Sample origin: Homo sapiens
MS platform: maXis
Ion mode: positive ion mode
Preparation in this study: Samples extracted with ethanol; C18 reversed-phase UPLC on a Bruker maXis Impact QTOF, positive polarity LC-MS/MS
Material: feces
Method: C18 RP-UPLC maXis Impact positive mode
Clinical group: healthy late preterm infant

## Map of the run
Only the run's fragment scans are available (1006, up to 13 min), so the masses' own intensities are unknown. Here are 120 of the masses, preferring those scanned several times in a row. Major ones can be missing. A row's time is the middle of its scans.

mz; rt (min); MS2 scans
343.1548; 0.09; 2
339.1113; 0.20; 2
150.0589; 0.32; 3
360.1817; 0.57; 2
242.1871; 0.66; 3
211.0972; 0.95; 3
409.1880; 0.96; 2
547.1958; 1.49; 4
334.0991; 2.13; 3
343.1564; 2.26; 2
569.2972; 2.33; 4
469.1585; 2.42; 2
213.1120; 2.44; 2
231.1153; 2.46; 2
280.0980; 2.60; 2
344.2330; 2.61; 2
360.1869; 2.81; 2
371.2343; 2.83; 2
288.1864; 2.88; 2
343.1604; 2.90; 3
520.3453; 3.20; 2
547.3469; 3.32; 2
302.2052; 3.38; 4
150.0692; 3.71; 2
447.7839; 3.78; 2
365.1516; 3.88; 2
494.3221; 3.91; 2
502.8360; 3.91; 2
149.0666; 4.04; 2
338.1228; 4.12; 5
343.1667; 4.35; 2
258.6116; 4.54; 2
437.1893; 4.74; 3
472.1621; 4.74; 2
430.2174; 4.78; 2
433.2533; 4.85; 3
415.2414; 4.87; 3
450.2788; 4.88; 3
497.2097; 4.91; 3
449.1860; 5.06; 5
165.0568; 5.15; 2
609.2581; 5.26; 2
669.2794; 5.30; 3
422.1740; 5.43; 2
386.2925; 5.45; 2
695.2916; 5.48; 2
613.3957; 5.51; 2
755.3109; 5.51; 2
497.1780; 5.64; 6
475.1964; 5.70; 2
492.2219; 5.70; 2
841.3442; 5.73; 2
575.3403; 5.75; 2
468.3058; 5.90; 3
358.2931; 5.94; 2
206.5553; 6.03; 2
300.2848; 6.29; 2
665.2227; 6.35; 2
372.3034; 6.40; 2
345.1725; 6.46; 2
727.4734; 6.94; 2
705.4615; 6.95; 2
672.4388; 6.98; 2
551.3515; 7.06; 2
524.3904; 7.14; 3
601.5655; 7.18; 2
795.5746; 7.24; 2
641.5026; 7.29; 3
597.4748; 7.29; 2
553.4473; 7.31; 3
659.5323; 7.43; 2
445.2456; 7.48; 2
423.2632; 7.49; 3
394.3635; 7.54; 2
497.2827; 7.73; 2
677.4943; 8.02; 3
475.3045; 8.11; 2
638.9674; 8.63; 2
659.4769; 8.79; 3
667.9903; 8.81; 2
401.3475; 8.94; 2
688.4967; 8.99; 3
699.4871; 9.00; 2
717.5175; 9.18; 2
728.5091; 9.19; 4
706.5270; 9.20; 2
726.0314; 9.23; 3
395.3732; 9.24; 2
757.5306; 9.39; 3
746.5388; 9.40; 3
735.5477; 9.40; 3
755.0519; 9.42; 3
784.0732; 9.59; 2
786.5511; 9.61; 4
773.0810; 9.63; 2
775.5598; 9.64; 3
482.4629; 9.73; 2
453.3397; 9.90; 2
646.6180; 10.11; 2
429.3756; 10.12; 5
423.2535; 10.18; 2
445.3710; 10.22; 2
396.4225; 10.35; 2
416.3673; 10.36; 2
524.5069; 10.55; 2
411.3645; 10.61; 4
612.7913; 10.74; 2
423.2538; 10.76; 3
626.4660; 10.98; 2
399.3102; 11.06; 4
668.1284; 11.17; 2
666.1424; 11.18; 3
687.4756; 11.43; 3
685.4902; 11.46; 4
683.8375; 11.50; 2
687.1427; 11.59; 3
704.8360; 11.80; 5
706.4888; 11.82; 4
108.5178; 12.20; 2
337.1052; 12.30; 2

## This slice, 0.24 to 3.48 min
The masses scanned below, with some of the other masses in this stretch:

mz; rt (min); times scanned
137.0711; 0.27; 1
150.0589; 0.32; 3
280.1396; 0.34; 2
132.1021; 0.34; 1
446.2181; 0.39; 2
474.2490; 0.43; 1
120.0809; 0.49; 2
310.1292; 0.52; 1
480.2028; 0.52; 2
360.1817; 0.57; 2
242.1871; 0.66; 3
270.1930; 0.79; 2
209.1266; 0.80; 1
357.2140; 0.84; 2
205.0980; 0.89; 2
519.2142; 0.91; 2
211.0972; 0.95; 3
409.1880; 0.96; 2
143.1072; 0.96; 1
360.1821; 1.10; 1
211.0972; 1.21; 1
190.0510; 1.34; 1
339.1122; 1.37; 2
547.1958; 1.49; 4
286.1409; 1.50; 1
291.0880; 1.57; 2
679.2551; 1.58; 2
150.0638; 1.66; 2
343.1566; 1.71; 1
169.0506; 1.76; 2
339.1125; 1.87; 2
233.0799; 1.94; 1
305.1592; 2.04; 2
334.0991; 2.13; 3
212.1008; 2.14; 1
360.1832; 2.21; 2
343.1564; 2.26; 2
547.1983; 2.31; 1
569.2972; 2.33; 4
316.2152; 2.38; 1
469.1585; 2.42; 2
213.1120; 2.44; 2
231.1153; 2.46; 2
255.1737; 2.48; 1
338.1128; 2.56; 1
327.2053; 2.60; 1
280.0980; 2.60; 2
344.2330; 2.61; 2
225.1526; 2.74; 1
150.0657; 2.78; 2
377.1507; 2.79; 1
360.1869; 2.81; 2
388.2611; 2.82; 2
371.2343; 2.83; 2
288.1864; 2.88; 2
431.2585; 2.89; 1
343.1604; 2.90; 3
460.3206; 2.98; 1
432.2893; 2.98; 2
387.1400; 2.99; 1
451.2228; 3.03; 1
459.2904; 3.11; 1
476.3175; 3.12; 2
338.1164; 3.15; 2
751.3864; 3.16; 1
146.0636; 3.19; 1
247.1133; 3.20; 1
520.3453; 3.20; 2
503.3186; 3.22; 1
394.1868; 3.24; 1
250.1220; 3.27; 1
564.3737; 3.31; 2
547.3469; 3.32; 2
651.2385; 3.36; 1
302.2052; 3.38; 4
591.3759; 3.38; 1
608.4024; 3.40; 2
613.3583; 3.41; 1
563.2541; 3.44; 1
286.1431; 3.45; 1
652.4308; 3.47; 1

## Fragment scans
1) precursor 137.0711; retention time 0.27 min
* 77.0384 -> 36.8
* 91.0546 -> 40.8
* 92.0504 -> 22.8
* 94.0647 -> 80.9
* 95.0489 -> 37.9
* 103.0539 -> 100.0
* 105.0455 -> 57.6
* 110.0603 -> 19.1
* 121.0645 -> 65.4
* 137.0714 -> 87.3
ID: Composition C7H9N2O+; not identified further. (p = 0.96). Class: Pyridines and derivatives. This scan alone may not settle the call.
Assigned peaks: 77.0384 = C6H5+ (CH4N2O lost); 92.0504 = C6H6N+ (CH3NO lost); 94.0647 = C6H8N+ (HNCO lost); 95.0489 = C6H7O+ (CH2N2 lost); 105.0455 = C6H5N2+ (CH4O lost); 110.0603 = C6H8NO+ (HCN lost); 137.0714 = precursor
Chance of each structure for C7H9N2O [M]+: 1-Methylnicotinamide, C[n+]1cccc(C(N)=O)c1: 0.40; none of these: 0.60

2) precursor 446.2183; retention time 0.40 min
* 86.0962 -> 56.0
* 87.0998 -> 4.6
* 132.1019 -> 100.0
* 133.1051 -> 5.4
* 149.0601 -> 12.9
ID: Small ions: 86.0962 C5H12N+. Often a marker: 86.0962 (leucine or isoleucine immonium); isomers are possible. Formula candidates: C24H32NO7+ 0.42. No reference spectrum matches.

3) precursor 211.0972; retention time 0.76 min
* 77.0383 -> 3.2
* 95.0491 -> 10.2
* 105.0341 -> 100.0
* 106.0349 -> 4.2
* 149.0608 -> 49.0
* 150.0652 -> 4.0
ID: [M+H]+ of C11H14O4, probably 2-(2-Hydroxyethoxy)ethyl benzoate, O=C(OCCOCCO)c1ccccc1. (p = 0.75). Class: Benzene and substituted derivatives.
Assigned peaks: 95.0491 = C6H7O+; 105.0341 = C7H5O+ benzoyl; 149.0608 = C9H9O2+ (C2H6O2 lost)
Chance of each structure for C11H14O4 [M+H]+: 2-(2-Hydroxyethoxy)ethyl benzoate, O=C(OCCOCCO)c1ccccc1: 0.75; none of these: 0.25

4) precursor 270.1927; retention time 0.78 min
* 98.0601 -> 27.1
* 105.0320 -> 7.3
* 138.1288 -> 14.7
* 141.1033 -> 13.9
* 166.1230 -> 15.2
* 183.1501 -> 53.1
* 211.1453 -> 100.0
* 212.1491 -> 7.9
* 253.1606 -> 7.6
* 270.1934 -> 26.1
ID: C12H24N5O2+; most likely C12H23N5O2 as [M+H]+. No structure assigned. (p = 0.97). Class: Carboxylic acids and derivatives.
Assigned peaks: 98.0601 = C5H8NO+; 138.1288 = C9H16N+; 141.1033 = C7H13N2O+; 166.1230 = C10H16NO+; 183.1501 = C10H19N2O+ (C2H5N3O lost); 211.1453 = C11H19N2O2+ (CH5N3 lost); 270.1934 = precursor
Chance of each structure for C12H23N5O2 [M+H]+: cyclo(L-Leu-Arg), CC(C)CC1NC(=O)C(CCCNC(=N)N)NC1=O: 0.44; CCC(C)C1NC(=O)C(CCCNC(=N)N)NC1=O (in silico): 0.07; none of these: 0.49

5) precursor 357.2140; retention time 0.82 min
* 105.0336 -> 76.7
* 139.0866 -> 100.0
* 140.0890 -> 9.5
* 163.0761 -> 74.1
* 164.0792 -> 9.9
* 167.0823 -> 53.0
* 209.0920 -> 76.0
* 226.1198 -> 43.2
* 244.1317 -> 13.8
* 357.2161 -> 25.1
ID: Ion formula probably C16H29N4O5+. (p = 0.54).
Assigned peaks: 105.0336 = C7H5O+; 139.0866 = C7H11N2O+; 163.0761 = C10H11O2+; 167.0823 = C8H11N2O2+; 209.0920 = C10H13N2O3+; 226.1198 = C10H16N3O3+; 357.2161 = precursor

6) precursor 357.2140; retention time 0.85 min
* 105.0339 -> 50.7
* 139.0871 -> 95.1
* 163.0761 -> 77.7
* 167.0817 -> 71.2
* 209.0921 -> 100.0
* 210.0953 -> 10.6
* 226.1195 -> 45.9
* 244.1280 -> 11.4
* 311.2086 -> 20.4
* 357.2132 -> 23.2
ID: Ion formula probably C16H29N4O5+. (p = 0.54).
Assigned peaks: 105.0339 = C7H5O+; 139.0871 = C7H11N2O+; 163.0761 = C10H11O2+; 167.0817 = C8H11N2O2+; 209.0921 = C10H13N2O3+; 226.1195 = C10H16N3O3+; 311.2086 = C15H27N4O3+ (CH2O2 lost); 357.2132 = precursor

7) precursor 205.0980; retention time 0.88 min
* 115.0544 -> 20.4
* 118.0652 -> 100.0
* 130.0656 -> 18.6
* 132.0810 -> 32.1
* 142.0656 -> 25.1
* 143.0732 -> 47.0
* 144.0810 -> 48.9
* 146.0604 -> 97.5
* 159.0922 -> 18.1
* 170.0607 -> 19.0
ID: [M+H]+, C11H12N2O2, NC(Cc1c[nH]c2ccccc12)C(=O)O, Tryptophan [level 2]. Class: Organoheterocyclic compounds > Indoles and derivatives.
Assigned peaks: 115.0544 = C9H7+ (C2H6N2O2 lost); 118.0652 = C8H8N+ (C3H5NO2 lost); 130.0656 = C9H8N+ indolylmethyl (quinolinium); 132.0810 = C9H10N+ (C2H3NO2 lost); 142.0656 = C10H8N+ (CH5NO2 lost); 144.0810 = C10H10N+ (CH3NO2 lost); 146.0604 = C9H8NO+ (C2H5NO lost); 159.0922 = C10H11N2+ tryptophan immonium; 170.0607 = C11H8NO+ (H2O + NH3 lost)

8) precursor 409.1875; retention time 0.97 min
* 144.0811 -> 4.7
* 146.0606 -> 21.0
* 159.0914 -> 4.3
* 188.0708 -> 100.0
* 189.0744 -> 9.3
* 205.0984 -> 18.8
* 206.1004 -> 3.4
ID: Elutes with scan 7, and the two masses fit one molecule, C11H12N2O2, as [M+H]+ there and [2M+H]+ here. The ion is then C22H25N4O4+.
Assigned peaks: 144.0811 = C10H10N+; 146.0606 = C9H8NO+; 159.0914 = C10H11N2+; 188.0708 = C11H10NO2+; 205.0984 = C11H13N2O2+

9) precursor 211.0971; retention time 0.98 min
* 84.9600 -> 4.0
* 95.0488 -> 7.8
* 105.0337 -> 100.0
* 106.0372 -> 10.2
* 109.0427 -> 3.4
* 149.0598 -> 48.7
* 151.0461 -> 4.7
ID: [M+H]+ of C11H14O4, probably 2-(2-Hydroxyethoxy)ethyl benzoate, O=C(OCCOCCO)c1ccccc1. (p = 0.74). Class: Benzene and substituted derivatives.
Assigned peaks: 95.0488 = C6H7O+; 105.0337 = C7H5O+ benzoyl; 149.0598 = C9H9O2+ (C2H6O2 lost)
Chance of each structure for C11H14O4 [M+H]+: 2-(2-Hydroxyethoxy)ethyl benzoate, O=C(OCCOCCO)c1ccccc1: 0.74; none of these: 0.26

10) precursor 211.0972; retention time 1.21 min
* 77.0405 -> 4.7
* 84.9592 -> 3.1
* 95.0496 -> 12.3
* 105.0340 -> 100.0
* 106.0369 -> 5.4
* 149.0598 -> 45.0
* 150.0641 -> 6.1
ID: [M+H]+ of C11H14O4, probably 2-(2-Hydroxyethoxy)ethyl benzoate, O=C(OCCOCCO)c1ccccc1. (p = 0.75). Class: Benzene and substituted derivatives.
Assigned peaks: 95.0496 = C6H7O+; 105.0340 = C7H5O+ benzoyl; 149.0598 = C9H9O2+ (C2H6O2 lost)
Chance of each structure for C11H14O4 [M+H]+: 2-(2-Hydroxyethoxy)ethyl benzoate, O=C(OCCOCCO)c1ccccc1: 0.75; none of these: 0.25

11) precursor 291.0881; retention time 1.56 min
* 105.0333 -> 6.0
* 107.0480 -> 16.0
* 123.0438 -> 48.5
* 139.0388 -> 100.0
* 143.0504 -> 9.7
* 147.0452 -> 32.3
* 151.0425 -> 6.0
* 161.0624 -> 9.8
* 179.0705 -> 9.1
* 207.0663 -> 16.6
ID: Level 2: epicatechin | C15H14O6 | [M+H]+ | Oc1cc(O)c2c(c1)OC(c1ccc(O)c(O)c1)C(O)C2 Ambiguous: 3`,4,4`,5,7-Pentahydroxyflavan (Oc1cc(O)c2c(c1)OC(c1ccc(O)c(O)c1)CC2O) fits too.
Assigned peaks: 123.0438 = C7H7O2+; 139.0388 = C7H7O3+; 143.0504 = C10H7O+; 147.0452 = C9H7O2+; 179.0705 = C10H11O3+; 207.0663 = C11H11O4+ (C4H4O2 lost)

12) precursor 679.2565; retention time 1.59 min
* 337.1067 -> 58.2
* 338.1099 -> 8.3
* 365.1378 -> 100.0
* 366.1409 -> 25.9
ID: Formula candidates: C40H39O10+ 0.20. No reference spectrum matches.

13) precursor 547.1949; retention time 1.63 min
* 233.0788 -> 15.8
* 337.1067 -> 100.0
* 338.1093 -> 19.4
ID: Formula candidates: C26H31N2O11+ 0.11. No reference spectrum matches.

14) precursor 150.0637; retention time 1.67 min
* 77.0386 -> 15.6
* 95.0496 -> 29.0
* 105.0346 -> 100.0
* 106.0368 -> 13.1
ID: Composition C9H9O2+; not identified further. The selected precursor is its M+1 isotope peak. (p = 0.97)

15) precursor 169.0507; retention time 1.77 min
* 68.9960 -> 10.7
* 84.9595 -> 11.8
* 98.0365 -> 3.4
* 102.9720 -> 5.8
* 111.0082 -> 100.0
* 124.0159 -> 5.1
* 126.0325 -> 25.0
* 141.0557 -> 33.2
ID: [M+H]+ of C8H8O4; best candidate, uncertain: 2,6-Dimethoxyquinone, COC1=CC(=O)C=C(OC)C1=O. (p = 0.60). Class: Organooxygen compounds.
Assigned peaks: 68.9960 = C3HO2+; 111.0082 = C5H3O3+ (C3H6O lost); 141.0557 = C7H9O3+ (CO lost)
Chance of each structure for C8H8O4 [M+H]+: 2,6-Dimethoxyquinone, COC1=CC(=O)C=C(OC)C1=O: 0.60; 2,5-Dimethoxy-1,4-benzoquinone, COC1=CC(=O)C(OC)=CC1=O: 0.14; 4,5-dimethoxycyclohexa-3,5-diene-1,2-dione, COC1=CC(=O)C(=O)C=C1OC: 0.05; 3,5-dimethoxycyclohexa-3,5-diene-1,2-dione, COC1=CC(=O)C(=O)C(OC)=C1: 0.04; none of these: 0.17

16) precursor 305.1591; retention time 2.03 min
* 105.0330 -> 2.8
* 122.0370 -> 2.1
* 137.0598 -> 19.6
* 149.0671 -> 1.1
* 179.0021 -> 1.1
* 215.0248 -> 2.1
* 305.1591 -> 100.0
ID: [M+Na]+ of C12H26O7, probably Hexaethylene glycol, OCCOCCOCCOCCOCCOCCO. This ion alone may not settle the call. (p = 0.77).
Assigned peaks: 105.0330 = C7H5O+; 137.0598 = C8H9O2+; 305.1591 = precursor

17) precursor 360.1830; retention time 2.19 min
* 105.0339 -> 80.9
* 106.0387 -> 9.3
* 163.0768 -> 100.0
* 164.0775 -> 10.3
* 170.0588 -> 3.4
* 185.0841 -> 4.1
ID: [M+NH4]+ of C20H22O5; best candidate, uncertain: Di(propylene glycol) dibenzoate, CC(COCC(C)OC(=O)c1ccccc1)OC(=O)c1ccccc1. (p = 0.63).
Assigned peaks: 105.0339 = C7H5O+; 163.0768 = C10H11O2+
Chance of each structure for C20H22O5 [M+NH4]+: Di(propylene glycol) dibenzoate, CC(COCC(C)OC(=O)c1ccccc1)OC(=O)c1ccccc1: 0.63; 2-(2-benzoyloxypropoxy)propyl benzoate, CC(COC(=O)c1ccccc1)OCC(C)OC(=O)c1ccccc1: 0.14; 2-(1-benzoyloxypropan-2-yloxy)propyl benzoate, CC(COC(=O)c1ccccc1)OC(C)COC(=O)c1ccccc1: 0.06; 3-(3-benzoyloxypropoxy)propyl benzoate, O=C(OCCCOCCCOC(=O)c1ccccc1)c1ccccc1: 0.04; none of these: 0.13

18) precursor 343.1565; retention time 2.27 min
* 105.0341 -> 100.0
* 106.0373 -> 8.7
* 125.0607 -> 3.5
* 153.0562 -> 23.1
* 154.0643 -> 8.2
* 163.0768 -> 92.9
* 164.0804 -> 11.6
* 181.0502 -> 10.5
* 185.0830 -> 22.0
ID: Elutes with scan 17, and the two masses fit one molecule, C20H22O5, as [M+NH4]+ there and [M+H]+ here. [M+H]+ of C20H22O5; best candidate, uncertain: Di(propylene glycol) dibenzoate, CC(COCC(C)OC(=O)c1ccccc1)OC(=O)c1ccccc1. (p = 0.59). Class: Benzene and substituted derivatives.
Assigned peaks: 105.0341 = C7H5O+; 153.0562 = C8H9O3+; 163.0768 = C10H11O2+; 181.0502 = C9H9O4+; 185.0830 = C9H13O4+
Chance of each structure for C20H22O5 [M+H]+: Di(propylene glycol) dibenzoate, CC(COCC(C)OC(=O)c1ccccc1)OC(=O)c1ccccc1: 0.59; 2-(2-benzoyloxypropoxy)propyl benzoate, CC(COC(=O)c1ccccc1)OCC(C)OC(=O)c1ccccc1: 0.11; 3-(3-benzoyloxypropoxy)propyl benzoate, O=C(OCCCOCCCOC(=O)c1ccccc1)c1ccccc1: 0.10; 2-(1-benzoyloxypropan-2-yloxy)propyl benzoate, CC(COC(=O)c1ccccc1)OC(C)COC(=O)c1ccccc1: 0.09; none of these: 0.11

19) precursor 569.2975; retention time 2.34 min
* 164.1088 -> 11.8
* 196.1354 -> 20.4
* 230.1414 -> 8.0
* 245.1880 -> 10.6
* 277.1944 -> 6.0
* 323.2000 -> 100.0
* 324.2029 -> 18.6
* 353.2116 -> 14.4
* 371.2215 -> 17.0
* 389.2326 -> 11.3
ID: Precursor loses C6H12O6 to 389.2326, C12H20O10 to 245.1880. Small ions: 164.1088 C10H14NO+. No formula scored well. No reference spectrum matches.

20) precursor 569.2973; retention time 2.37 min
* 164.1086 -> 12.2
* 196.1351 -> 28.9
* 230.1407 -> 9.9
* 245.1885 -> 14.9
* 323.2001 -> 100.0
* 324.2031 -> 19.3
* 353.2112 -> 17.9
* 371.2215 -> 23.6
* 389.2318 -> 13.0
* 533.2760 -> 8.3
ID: Precursor loses C6H12O6 to 389.2318, C12H20O10 to 245.1885. Small ions: 164.1086 C10H14NO+. No formula scored well. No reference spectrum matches.

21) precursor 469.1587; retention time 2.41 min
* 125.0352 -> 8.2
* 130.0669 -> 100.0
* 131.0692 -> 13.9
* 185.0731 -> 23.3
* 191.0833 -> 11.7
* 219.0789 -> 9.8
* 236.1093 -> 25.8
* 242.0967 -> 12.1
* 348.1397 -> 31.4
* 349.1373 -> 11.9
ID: C23H25N4O5S+; most likely C23H24N4O5S as [M+H]+. No structure assigned. This scan alone may not settle the call. (p = 0.85).
Assigned peaks: 125.0352 = C5H5N2O2+; 130.0669 = C9H8N+; 185.0731 = C11H9N2O+; 191.0833 = C10H11N2O2+; 348.1397 = C17H22N3O3S+
Chance of each structure for C23H24N4O5S [M+H]+: NC(CSC(c1ccc(O)cc1)C1NC(=O)C(Cc2c[nH]c3ccccc23)NC1=O)C(=O)O (in silico): 0.18; none of these: 0.82

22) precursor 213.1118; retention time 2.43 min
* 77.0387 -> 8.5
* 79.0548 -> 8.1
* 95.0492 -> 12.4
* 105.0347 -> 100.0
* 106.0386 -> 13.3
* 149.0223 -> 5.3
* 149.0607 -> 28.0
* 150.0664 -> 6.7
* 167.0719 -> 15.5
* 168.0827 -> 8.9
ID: C11H17O4+; most likely C11H16O4 as [M+H]+. No structure assigned. This scan alone may not settle the call. (p = 0.77).
Assigned peaks: 77.0387 = C6H5+; 79.0548 = C6H7+; 95.0492 = C6H7O+; 105.0347 = C7H5O+; 149.0607 = C9H9O2+; 167.0719 = C9H11O3+ (C2H6O lost)
Chance of each structure for C11H16O4 [M+H]+: 4-(3-hydroxypropyl)-2,6-dimethoxyphenol, COc1cc(CCCO)cc(OC)c1O: 0.09; 2-[2-hydroxyethoxy(phenyl)methoxy]ethanol, OCCOC(OCCO)c1ccccc1: 0.03; none of these: 0.88

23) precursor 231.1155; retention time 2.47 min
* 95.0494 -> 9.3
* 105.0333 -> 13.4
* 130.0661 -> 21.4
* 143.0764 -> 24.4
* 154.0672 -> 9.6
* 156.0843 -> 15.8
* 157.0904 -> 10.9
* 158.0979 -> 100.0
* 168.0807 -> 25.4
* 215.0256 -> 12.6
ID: [M+H]+ of C13H14N2O2, probably Tetrahydroharman-3-carboxylic acid, CC1NC(C(=O)O)Cc2c1[nH]c1ccccc21. (p = 0.83). Class: Harmala alkaloids.
Assigned peaks: 95.0494 = C6H7O+; 105.0333 = C7H5O+; 130.0661 = C9H8N+ indolylmethyl (quinolinium); 154.0672 = C11H8N+ (C2H7NO2 lost); 158.0979 = C11H12N+ (C2H3NO2 lost); 168.0807 = C12H10N+ (CH5NO2 lost)
Chance of each structure for C13H14N2O2 [M+H]+: Tetrahydroharman-3-carboxylic acid, CC1NC(C(=O)O)Cc2c1[nH]c1ccccc21: 0.83; none of these: 0.17

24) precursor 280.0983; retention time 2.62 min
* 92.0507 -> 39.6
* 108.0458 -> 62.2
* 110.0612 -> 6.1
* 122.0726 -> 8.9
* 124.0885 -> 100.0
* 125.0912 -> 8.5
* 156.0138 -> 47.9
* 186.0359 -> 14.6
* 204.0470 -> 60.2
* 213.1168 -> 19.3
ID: Small ions: 108.0458 C6H6NO+, 92.0507 C6H6N+. No formula scored well. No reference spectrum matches.

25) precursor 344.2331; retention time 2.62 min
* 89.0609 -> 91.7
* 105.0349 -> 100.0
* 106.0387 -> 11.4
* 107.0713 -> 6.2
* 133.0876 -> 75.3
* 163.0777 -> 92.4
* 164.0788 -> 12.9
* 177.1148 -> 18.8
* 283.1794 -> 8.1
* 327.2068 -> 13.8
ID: [M+NH4]+ of C14H30O8, probably heptaethylene glycol, OCCOCCOCCOCCOCCOCCOCCO. (p = 0.89).
Assigned peaks: 89.0609 = C4H9O2+; 105.0349 = C7H5O+; 107.0713 = C4H11O3+; 133.0876 = C6H13O3+
Chance of each structure for C14H30O8 [M+NH4]+: heptaethylene glycol, OCCOCCOCCOCCOCCOCCOCCO: 0.89; none of these: 0.11

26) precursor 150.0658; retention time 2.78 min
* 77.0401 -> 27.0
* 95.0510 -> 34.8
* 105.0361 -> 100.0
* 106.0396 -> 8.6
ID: C7H8N3O+; most likely C7H7N3O as [M+H]+. No structure assigned. Some main peaks are unassigned, so the spectrum may be mixed.

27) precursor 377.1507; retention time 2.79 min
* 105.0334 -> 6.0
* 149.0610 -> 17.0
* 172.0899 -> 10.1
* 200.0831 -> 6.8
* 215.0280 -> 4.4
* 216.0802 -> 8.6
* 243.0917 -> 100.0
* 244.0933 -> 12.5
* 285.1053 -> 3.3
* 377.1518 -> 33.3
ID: C17H20N4O6, seen as [M+H]+; assigned to Riboflavin, Cc1cc2nc3c(=O)[nH]c(=O)nc-3n(CC(O)C(O)C(O)CO)c2cc1C. (p = 0.93). Class: Pteridines and derivatives.
Assigned peaks: 105.0334 = C7H5O+; 149.0610 = C9H9O2+; 200.0831 = C11H10N3O+; 216.0802 = C16H10N+
Chance of each structure for C17H20N4O6 [M+H]+: Riboflavin, Cc1cc2nc3c(=O)[nH]c(=O)nc-3n(CC(O)C(O)C(O)CO)c2cc1C: 0.93; none of these: 0.07

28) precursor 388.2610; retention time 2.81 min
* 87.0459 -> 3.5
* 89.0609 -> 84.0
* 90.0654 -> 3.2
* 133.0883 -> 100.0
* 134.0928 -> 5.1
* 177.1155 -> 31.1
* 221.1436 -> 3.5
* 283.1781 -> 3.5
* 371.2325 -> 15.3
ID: Ion formula probably C17H34N5O5+. This spectrum alone may not be enough to confirm it. (p = 0.61).
Assigned peaks: 371.2325 = C17H31N4O5+ (NH3 lost)

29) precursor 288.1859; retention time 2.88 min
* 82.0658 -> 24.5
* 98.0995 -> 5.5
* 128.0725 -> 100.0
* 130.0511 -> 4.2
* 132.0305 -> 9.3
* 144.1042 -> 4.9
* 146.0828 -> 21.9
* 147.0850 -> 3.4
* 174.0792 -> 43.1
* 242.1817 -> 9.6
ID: Small ions: 82.0658 C5H8N+. No formula scored well. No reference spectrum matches.

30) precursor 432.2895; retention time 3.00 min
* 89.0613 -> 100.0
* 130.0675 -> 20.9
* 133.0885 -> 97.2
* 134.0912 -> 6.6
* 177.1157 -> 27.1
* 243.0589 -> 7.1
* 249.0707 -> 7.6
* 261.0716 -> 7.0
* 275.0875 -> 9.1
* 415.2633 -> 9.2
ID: Ion formula probably C24H38N3O4+. This scan alone may not settle the call. (p = 0.76).
Assigned peaks: 415.2633 = C24H35N2O4+ (NH3 lost)

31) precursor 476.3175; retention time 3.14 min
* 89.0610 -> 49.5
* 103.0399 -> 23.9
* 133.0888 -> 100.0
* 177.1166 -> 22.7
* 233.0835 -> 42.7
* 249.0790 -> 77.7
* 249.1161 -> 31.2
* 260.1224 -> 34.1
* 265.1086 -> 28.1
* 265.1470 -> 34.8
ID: Small ions: 103.0399 C4H7O3+, 89.0610 C4H9O2+. Often a marker: 89.0610 (polyethylene glycol unit); isomers are possible. No formula scored well. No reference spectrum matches.

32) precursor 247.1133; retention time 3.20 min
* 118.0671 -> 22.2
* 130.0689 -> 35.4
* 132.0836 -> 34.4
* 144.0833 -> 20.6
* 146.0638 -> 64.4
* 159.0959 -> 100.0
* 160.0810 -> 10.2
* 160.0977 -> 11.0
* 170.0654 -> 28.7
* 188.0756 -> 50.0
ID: Formula candidates: C10H19N2O3S+ 0.76. If right, neutral C10H18N2O3S, [M+H]+. Under C10H19N2O3S+: assigned product ions: 188.0756 C8H14NO2S+, 170.0654 C8H12NOS+, 160.0810 C7H14NOS+, 159.0959 C7H15N2S+, 146.0638 C6H12NOS+, 132.0836 C6H14NS+, 130.0689 C6H12NS+. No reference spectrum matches.

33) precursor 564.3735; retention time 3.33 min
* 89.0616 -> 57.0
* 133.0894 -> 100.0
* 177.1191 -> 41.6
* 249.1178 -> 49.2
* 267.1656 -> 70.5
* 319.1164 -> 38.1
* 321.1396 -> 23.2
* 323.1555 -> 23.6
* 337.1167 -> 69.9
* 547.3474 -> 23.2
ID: Ion formula probably C28H54NO10+. This spectrum alone may not be enough to confirm it. (p = 0.64).
Assigned peaks: 337.1167 = C13H21O10+; 547.3474 = C28H51O10+ (NH3 lost)

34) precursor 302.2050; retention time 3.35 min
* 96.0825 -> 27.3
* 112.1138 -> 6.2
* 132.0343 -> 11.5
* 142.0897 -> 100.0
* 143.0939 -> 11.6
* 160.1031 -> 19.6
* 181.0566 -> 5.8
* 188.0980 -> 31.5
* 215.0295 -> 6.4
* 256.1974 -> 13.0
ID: Precursor loses CH2O2 to 256.1974. Small ions: 96.0825 C6H10N+. No formula scored well. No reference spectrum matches.

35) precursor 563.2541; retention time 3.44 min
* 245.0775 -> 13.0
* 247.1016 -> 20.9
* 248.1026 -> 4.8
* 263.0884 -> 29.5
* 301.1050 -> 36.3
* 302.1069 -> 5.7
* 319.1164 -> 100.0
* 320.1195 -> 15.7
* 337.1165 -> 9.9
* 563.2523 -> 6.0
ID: Formula C33H33F3N2O3 ([M+H]+), rings plus double bonds: 17. No structure assigned.

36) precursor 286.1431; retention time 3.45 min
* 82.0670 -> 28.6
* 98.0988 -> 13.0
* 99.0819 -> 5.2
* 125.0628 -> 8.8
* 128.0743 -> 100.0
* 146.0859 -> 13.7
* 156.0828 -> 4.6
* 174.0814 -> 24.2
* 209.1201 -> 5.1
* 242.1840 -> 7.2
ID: Small ions: 99.0819 C6H11O+. Formula candidates: C10H25NO6P+ 0.14. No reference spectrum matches.

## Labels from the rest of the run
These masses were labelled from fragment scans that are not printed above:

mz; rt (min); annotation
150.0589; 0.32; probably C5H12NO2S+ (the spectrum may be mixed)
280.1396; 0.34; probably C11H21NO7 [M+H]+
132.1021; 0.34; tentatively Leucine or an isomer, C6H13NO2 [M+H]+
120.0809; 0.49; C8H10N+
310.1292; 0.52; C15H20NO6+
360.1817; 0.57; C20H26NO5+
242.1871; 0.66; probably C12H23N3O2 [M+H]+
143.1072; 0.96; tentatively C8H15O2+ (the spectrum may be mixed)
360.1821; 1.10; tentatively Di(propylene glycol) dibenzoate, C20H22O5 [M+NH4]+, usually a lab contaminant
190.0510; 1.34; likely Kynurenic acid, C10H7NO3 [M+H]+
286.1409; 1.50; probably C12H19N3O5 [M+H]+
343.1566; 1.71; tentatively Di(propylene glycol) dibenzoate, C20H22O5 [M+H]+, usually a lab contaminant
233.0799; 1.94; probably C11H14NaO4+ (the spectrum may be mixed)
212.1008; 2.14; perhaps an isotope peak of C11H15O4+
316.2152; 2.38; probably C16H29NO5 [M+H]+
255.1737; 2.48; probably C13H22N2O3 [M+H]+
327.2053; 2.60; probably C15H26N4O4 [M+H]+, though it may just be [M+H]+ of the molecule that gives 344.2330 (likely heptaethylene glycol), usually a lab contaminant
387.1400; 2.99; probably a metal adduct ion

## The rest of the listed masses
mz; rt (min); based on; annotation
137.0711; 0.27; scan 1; probably C7H9N2O+
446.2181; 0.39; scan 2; not assigned
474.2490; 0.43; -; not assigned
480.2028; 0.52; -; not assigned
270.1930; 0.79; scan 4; probably C12H23N5O2 [M+H]+
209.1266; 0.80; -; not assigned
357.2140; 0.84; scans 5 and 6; tentatively C16H29N4O5+
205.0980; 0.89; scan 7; putatively Tryptophan, C11H12N2O2 [M+H]+
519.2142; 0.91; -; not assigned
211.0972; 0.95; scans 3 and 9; likely 2-(2-Hydroxyethoxy)ethyl benzoate, C11H14O4 [M+H]+, usually a lab contaminant
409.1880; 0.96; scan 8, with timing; probably [2M+H]+ of the molecule that gives 205.0980 (putatively Tryptophan)
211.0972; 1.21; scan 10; likely 2-(2-Hydroxyethoxy)ethyl benzoate, C11H14O4 [M+H]+, usually a lab contaminant
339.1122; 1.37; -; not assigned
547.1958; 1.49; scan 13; not assigned
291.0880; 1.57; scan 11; putatively epicatechin or an isomer, C15H14O6 [M+H]+
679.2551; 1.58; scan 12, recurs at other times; not assigned (perhaps background, or a peak's tail)
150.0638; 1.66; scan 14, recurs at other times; perhaps an isotope peak of C9H9O2+ (perhaps background, or a peak's tail)
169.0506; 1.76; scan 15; tentatively 2,6-Dimethoxyquinone, C8H8O4 [M+H]+
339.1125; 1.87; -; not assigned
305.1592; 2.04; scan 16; likely Hexaethylene glycol, C12H26O7 [M+Na]+, usually a lab contaminant
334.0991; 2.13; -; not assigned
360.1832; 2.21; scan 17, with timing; probably [M+NH4]+ of the molecule that gives 343.1564 (tentatively Di(propylene glycol) dibenzoate), usually a lab contaminant
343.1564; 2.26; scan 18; tentatively Di(propylene glycol) dibenzoate, C20H22O5 [M+H]+, usually a lab contaminant
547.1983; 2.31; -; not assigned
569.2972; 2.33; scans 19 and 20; not assigned
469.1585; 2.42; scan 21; probably C23H24N4O5S [M+H]+
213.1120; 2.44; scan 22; probably C11H16O4 [M+H]+
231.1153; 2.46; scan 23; likely Tetrahydroharman-3-carboxylic acid, C13H14N2O2 [M+H]+
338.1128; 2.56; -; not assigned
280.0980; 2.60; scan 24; not assigned
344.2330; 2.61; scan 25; likely heptaethylene glycol, C14H30O8 [M+NH4]+, usually a lab contaminant
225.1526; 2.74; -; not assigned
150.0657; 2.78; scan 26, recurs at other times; probably C7H7N3O [M+H]+ (the spectrum may be mixed) (perhaps background, or a peak's tail)
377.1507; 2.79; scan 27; Riboflavin, C17H20N4O6 [M+H]+
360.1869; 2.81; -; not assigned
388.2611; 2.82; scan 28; tentatively C17H34N5O5+
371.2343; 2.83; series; probably a PEG-type polymer or detergent, in a series 44.026 Da apart in neutral mass
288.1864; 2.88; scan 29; not assigned
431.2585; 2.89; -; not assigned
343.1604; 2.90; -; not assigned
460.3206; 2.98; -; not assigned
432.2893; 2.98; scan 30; tentatively C24H38N3O4+
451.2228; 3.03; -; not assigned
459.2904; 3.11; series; probably a PEG-type polymer or detergent, in a series 44.026 Da apart in neutral mass
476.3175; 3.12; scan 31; not assigned
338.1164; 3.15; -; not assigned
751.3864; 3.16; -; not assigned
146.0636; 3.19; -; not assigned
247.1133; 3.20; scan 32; not assigned
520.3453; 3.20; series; probably a PEG-type polymer or detergent, in a series 44.026 Da apart in neutral mass
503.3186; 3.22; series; probably a PEG-type polymer or detergent, in a series 44.026 Da apart in neutral mass
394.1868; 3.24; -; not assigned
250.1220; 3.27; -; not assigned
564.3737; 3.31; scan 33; tentatively C28H54NO10+, in a PEG-type series, so probably a contaminant
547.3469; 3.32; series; probably a PEG-type polymer or detergent, in a series 44.026 Da apart in neutral mass
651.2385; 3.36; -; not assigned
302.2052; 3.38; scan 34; not assigned
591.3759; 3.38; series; probably a PEG-type polymer or detergent, in a series 44.026 Da apart in neutral mass
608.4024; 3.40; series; probably a PEG-type polymer or detergent, in a series 44.026 Da apart in neutral mass
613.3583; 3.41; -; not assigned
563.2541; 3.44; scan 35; probably C33H33F3N2O3 [M+H]+
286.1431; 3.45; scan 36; not assigned
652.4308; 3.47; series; probably a PEG-type polymer or detergent, in a series 44.026 Da apart in neutral mass

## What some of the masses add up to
- At 0.89 min, 2 masses probably come from one molecule, putatively Tryptophan (C11H12N2O2): 205.0980 [M+H]+ and 409.1880 [2M+H]+.
- At 2.26 min, 2 masses probably come from one molecule, tentatively Di(propylene glycol) dibenzoate (C20H22O5), usually a lab contaminant: 343.1564 [M+H]+ and 360.1832 [M+NH4]+.